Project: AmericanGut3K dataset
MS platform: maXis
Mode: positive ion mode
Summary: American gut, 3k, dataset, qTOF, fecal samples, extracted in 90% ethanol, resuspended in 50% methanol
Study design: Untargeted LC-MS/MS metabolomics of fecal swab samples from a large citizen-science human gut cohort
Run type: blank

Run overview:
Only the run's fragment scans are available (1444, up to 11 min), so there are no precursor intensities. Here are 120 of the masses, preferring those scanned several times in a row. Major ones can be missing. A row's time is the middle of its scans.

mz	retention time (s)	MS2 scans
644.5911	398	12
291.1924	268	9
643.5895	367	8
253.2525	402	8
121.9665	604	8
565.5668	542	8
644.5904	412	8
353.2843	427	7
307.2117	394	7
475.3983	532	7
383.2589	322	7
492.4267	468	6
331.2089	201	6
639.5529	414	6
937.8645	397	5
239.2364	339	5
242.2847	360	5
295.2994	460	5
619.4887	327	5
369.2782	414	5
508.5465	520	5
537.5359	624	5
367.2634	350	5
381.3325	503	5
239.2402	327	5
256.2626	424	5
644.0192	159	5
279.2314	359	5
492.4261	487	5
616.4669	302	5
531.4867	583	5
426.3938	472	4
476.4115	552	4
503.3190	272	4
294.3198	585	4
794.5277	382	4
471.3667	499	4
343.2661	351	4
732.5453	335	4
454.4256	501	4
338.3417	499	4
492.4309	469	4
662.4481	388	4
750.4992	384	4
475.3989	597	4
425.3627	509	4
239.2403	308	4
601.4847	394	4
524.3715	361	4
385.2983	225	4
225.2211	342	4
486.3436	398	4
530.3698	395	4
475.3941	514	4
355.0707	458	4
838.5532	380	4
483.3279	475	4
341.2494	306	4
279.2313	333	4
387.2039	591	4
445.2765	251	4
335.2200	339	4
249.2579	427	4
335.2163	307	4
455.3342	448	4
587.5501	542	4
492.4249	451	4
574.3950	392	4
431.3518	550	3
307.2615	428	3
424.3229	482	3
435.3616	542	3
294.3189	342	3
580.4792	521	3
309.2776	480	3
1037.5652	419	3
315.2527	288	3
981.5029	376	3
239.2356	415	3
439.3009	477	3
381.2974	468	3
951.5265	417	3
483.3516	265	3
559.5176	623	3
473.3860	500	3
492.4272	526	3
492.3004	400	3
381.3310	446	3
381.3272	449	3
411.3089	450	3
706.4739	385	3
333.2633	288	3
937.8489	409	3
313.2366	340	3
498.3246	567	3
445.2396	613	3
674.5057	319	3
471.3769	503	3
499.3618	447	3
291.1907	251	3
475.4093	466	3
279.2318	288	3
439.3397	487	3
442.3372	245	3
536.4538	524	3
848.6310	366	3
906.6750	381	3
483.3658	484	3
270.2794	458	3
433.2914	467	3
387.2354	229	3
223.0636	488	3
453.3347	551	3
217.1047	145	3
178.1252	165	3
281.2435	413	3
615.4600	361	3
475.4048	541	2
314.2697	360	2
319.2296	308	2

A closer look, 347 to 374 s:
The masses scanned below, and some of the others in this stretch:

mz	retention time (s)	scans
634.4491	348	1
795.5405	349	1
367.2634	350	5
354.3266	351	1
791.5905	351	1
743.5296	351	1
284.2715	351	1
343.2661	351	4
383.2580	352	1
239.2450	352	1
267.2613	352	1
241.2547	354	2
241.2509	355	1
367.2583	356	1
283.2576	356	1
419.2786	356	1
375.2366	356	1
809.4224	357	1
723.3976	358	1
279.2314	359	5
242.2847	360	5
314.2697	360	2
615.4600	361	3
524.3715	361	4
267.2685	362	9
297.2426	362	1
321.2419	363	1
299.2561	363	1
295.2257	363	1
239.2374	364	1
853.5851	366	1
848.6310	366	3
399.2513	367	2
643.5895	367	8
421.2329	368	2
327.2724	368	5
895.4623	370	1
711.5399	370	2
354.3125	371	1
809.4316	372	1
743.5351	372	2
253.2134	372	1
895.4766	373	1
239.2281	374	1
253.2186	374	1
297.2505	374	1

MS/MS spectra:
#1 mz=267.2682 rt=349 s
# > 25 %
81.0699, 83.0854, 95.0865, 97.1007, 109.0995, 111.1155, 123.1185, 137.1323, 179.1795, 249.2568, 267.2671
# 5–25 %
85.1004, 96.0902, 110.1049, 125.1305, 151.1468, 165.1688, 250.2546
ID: Best ion formula, uncertain: C18H35O+. This scan alone may not settle the call.
Peak assignments: 267.2671: precursor; 249.2568: C18H33+ (loss of H2O); 179.1795: C13H23+ (loss of C5H12O); 151.1468: C11H19+; 137.1323: C10H17+; 111.1155: C8H15+; 97.1007: C7H13+; 85.1004: C6H13+; 83.0854: C6H11+; 81.0699: C6H9+

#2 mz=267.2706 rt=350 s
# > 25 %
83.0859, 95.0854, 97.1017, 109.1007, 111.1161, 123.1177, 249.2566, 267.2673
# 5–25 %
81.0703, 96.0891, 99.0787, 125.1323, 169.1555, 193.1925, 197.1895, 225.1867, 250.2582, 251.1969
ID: Ion formula C18H35O+; adduct and structure open.
Peak assignments: 267.2673: precursor; 249.2566: C18H33+ (loss of H2O); 197.1895: C13H25O+ (loss of C5H10); 125.1323: C9H17+; 111.1161: C8H15+; 109.1007: C8H13+; 97.1017: C7H13+; 95.0854: C7H11+; 83.0859: C6H11+; 81.0703: C6H9+

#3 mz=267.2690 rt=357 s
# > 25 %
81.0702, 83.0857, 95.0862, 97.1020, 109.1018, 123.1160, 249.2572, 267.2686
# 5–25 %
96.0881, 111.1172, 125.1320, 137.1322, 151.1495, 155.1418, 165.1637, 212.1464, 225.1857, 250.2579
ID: Ion formula C18H35O+; adduct and structure open.
Peak assignments: 267.2686: precursor; 249.2572: C18H33+ (loss of H2O); 165.1637: C12H21+; 155.1418: C10H19O+; 137.1322: C10H17+; 125.1320: C9H17+; 123.1160: C9H15+; 111.1172: C8H15+; 109.1018: C8H13+; 97.1020: C7H13+; 95.0862: C7H11+; 83.0857: C6H11+; 81.0702: C6H9+

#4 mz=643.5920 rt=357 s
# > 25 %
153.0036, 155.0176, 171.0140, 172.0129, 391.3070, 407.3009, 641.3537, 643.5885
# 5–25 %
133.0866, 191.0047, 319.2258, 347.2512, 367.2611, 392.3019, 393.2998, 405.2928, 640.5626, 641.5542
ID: Low-mass fragments fit 133.0866 C6H13O3+. Often a marker: 133.0866 (polyethylene glycol unit); isomers are possible.

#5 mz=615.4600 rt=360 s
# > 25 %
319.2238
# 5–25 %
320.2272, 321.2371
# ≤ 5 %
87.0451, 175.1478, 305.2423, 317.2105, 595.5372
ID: Likely formula C18H32O3 ([2M+Na]+, ion C36H64NaO6+). Another ion of the same compound would help confirm this.
Peak assignments: 319.2238: C18H32NaO3+

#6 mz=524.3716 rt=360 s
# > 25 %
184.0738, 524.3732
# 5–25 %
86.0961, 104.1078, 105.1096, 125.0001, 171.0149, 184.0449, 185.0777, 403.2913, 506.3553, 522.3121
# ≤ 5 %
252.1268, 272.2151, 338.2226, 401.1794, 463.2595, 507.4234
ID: LPC 18:0, C26H54NO7P, [M+H]+; lysophosphatidylcholine by its class-specific fragments. The spectrum gives chain length, not branching or attachment site.
Peak assignments: 524.3732: precursor; 184.0738: C5H15NO4P+; 125.0001: C2H6O4P+; 104.1078: C5H14NO+; 86.0961: C5H12N+

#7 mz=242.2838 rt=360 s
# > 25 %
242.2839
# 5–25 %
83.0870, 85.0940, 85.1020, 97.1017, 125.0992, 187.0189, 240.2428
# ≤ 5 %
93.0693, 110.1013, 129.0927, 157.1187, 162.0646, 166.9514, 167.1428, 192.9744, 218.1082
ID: Best ion formula, uncertain: C16H36N+.

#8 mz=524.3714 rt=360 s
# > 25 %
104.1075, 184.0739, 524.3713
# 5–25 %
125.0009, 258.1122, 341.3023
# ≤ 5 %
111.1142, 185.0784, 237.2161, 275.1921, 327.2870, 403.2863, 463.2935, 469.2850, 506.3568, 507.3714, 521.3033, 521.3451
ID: [M+H]+ of LPC 18:0, C26H54NO7P (rule-based lipid annotation). The spectrum gives chain length, not branching or attachment site.
Peak assignments: 524.3713: precursor; 341.3023: C21H41O3+; 327.2870: C20H39O3+; 184.0739: C5H15NO4P+; 104.1075: C5H14NO+

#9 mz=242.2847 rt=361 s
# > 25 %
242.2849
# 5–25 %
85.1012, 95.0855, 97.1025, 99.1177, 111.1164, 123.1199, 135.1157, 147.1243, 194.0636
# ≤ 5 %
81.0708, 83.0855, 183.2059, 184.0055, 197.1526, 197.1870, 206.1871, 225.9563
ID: Best ion formula, uncertain: C16H36N+.

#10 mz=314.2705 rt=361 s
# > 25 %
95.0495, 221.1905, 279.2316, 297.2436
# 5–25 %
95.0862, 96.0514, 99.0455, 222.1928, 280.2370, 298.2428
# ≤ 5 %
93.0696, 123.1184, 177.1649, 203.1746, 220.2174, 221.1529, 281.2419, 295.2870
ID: Comes out with scan 5, and together they fit one molecule, C18H32O3, as [2M+Na]+ there and [M+NH4]+ here. That would make the ion C18H36NO3+.
Peak assignments: 297.2436: C18H33O3+ (loss of NH3); 279.2316: C18H31O2+ (loss of H2O + NH3); 221.1905: C15H25O+; 95.0862: C7H11+; 95.0495: C6H7O+

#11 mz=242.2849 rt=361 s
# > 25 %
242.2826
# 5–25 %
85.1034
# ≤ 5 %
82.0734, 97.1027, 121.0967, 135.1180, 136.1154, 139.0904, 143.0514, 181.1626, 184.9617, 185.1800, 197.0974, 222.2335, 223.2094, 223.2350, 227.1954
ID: Best ion formula, uncertain: C16H36N+.

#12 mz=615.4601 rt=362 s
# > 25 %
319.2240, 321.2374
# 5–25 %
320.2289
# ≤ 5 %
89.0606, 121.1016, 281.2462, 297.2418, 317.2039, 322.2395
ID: Likely formula C18H32O3 ([2M+Na]+, ion C36H64NaO6+). Another ion of the same compound would help confirm this.
Peak assignments: 321.2374: C18H34NaO3+; 297.2418: C18H33O3+

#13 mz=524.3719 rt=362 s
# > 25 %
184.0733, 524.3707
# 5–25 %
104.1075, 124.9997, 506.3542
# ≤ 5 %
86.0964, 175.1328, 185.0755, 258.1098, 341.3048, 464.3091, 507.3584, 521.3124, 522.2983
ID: lysophosphatidylcholine; LPC 18:0; C26H54NO7P; [M+H]+.
Peak assignments: 524.3707: precursor; 341.3048: C21H41O3+; 184.0733: C5H15NO4P+; 124.9997: C2H6O4P+; 104.1075: C5H14NO+; 86.0964: C5H12N+

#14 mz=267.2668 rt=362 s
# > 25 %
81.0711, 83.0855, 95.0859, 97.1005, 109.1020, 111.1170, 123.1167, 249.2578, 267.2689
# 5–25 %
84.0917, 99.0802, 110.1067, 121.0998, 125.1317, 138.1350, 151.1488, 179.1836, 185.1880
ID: Ion formula C18H35O+; adduct and structure open.
Peak assignments: 267.2689: precursor; 249.2578: C18H33+ (loss of H2O); 151.1488: C11H19+; 125.1317: C9H17+; 123.1167: C9H15+; 111.1170: C8H15+; 99.0802: C6H11O+; 97.1005: C7H13+; 95.0859: C7H11+; 83.0855: C6H11+

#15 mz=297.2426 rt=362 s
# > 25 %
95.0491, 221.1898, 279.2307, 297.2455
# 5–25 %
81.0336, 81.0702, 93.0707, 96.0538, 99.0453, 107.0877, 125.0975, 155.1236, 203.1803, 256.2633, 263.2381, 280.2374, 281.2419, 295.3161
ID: Ion formula C18H33O3+; adduct and structure open.
Peak assignments: 279.2307: C18H31O2+ (loss of H2O); 221.1898: C15H25O+ (loss of C3H8O2); 203.1803: C15H23+; 95.0491: C6H7O+; 81.0702: C6H9+; 81.0336: C5H5O+

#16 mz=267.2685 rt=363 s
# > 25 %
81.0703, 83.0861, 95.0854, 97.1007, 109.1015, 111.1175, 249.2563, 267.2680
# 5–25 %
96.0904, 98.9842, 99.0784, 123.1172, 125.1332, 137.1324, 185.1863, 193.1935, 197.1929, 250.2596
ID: Ion formula C18H35O+; adduct and structure open.
Peak assignments: 267.2680: precursor; 249.2563: C18H33+ (loss of H2O); 193.1935: C14H25+ (loss of C4H10O); 137.1324: C10H17+; 125.1332: C9H17+; 123.1172: C9H15+; 111.1175: C8H15+; 109.1015: C8H13+; 97.1007: C7H13+; 95.0854: C7H11+; 83.0861: C6H11+; 81.0703: C6H9+

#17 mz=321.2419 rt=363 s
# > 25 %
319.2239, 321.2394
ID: Ion formula C20H33O3+; adduct and structure open. This scan alone may not settle the call.

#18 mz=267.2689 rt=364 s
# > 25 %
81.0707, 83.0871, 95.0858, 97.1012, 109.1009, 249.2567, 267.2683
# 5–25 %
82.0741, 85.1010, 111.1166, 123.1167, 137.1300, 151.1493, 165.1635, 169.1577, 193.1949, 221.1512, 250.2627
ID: Ion formula C18H35O+; adduct and structure open.
Peak assignments: 267.2683: precursor; 249.2567: C18H33+ (loss of H2O); 193.1949: C14H25+ (loss of C4H10O); 169.1577: C11H21O+ (loss of C7H14); 165.1635: C12H21+; 123.1167: C9H15+; 111.1166: C8H15+; 109.1009: C8H13+; 97.1012: C7H13+; 95.0858: C7H11+; 85.1010: C6H13+; 81.0707: C6H9+

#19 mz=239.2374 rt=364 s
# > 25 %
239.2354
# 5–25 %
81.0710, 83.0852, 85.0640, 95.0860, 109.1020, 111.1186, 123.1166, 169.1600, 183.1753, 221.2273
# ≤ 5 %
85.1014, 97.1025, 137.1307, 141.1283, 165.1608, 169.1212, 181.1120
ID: Best ion formula, uncertain: C16H31O+. This scan alone may not settle the call.

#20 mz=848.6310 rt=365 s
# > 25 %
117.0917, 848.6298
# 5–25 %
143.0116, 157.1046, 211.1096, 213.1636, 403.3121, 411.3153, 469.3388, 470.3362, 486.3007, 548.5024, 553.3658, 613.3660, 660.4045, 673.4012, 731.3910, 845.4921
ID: Best ion formula, uncertain: C42H90NO15+. This scan alone may not settle the call.

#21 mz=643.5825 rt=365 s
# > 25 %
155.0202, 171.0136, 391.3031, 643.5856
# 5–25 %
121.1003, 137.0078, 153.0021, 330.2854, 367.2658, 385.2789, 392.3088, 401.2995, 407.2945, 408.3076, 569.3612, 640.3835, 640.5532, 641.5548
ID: Low-mass fragments fit 121.1003 C9H13+.

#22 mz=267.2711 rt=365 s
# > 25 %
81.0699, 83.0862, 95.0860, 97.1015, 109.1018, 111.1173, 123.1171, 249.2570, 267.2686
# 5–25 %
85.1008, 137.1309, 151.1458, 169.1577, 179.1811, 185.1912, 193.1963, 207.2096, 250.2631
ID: Unknown.

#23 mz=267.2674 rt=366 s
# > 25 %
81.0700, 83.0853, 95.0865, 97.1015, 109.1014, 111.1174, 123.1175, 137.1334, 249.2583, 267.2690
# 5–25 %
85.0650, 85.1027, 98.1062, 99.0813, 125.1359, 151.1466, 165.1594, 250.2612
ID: Ion formula C18H35O+; adduct and structure open.
Peak assignments: 267.2690: precursor; 249.2583: C18H33+ (loss of H2O); 123.1175: C9H15+; 111.1174: C8H15+; 109.1014: C8H13+; 97.1015: C7H13+; 85.0650: C5H9O+; 83.0853: C6H11+; 81.0700: C6H9+

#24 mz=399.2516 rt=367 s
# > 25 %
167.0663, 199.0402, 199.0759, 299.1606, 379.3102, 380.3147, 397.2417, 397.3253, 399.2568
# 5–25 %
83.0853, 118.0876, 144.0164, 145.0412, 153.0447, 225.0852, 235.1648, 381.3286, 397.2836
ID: Low-mass fragments fit 83.0853 C6H11+.

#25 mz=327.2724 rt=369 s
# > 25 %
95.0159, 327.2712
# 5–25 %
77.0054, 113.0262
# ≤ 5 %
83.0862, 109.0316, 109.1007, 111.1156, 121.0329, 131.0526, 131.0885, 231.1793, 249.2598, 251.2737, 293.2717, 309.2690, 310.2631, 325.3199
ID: Low-mass fragments fit 111.1156 C8H15+, 83.0862 C6H11+.

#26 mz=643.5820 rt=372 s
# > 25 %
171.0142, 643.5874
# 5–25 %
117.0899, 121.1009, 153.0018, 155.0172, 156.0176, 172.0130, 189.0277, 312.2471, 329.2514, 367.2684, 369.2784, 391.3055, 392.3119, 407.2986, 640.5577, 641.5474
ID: Low-mass fragments fit 121.1009 C9H13+.

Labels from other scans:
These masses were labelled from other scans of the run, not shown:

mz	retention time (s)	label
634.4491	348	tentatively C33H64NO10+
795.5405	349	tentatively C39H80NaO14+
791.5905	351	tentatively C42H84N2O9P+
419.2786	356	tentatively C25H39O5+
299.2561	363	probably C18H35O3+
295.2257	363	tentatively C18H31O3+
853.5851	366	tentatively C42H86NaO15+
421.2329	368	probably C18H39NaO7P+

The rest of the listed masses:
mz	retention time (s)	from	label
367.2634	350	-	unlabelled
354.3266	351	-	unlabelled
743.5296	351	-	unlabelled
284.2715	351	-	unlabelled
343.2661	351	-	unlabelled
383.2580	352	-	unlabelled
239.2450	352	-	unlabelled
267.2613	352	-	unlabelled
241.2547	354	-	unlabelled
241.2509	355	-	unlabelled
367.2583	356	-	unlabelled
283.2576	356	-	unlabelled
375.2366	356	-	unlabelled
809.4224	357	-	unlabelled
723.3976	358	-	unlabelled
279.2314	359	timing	probably [M+H-H2O]+ of the molecule that gives 314.2697 (C18H32O3)
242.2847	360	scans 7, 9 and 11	tentatively C16H36N+
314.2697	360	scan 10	probably C18H32O3 [M+NH4]+
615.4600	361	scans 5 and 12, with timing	probably [2M+Na]+ of the molecule that gives 314.2697 (C18H32O3)
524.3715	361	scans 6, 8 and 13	LPC 18:0, C26H54NO7P [M+H]+
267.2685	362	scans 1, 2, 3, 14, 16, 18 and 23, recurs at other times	tentatively C18H35O+ (perhaps background, or a peak's tail)
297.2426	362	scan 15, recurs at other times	C18H33O3+ (perhaps background, or a peak's tail)
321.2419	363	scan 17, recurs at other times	probably C20H33O3+ (perhaps background, or a peak's tail)
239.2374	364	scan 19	tentatively C16H31O+
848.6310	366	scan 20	tentatively C42H90NO15+
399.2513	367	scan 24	unlabelled
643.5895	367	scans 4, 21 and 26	unlabelled
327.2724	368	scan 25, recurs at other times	unlabelled (perhaps background, or a peak's tail)
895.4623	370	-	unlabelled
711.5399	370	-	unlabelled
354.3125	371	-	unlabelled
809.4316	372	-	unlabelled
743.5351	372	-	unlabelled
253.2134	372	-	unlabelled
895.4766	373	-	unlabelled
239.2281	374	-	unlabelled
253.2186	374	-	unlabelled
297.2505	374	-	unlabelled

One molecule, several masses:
- At 360 s, 3 masses probably come from one molecule, C18H32O3: 314.2697 [M+NH4]+, 279.2314 [M+H-H2O]+ and 615.4600 [2M+Na]+.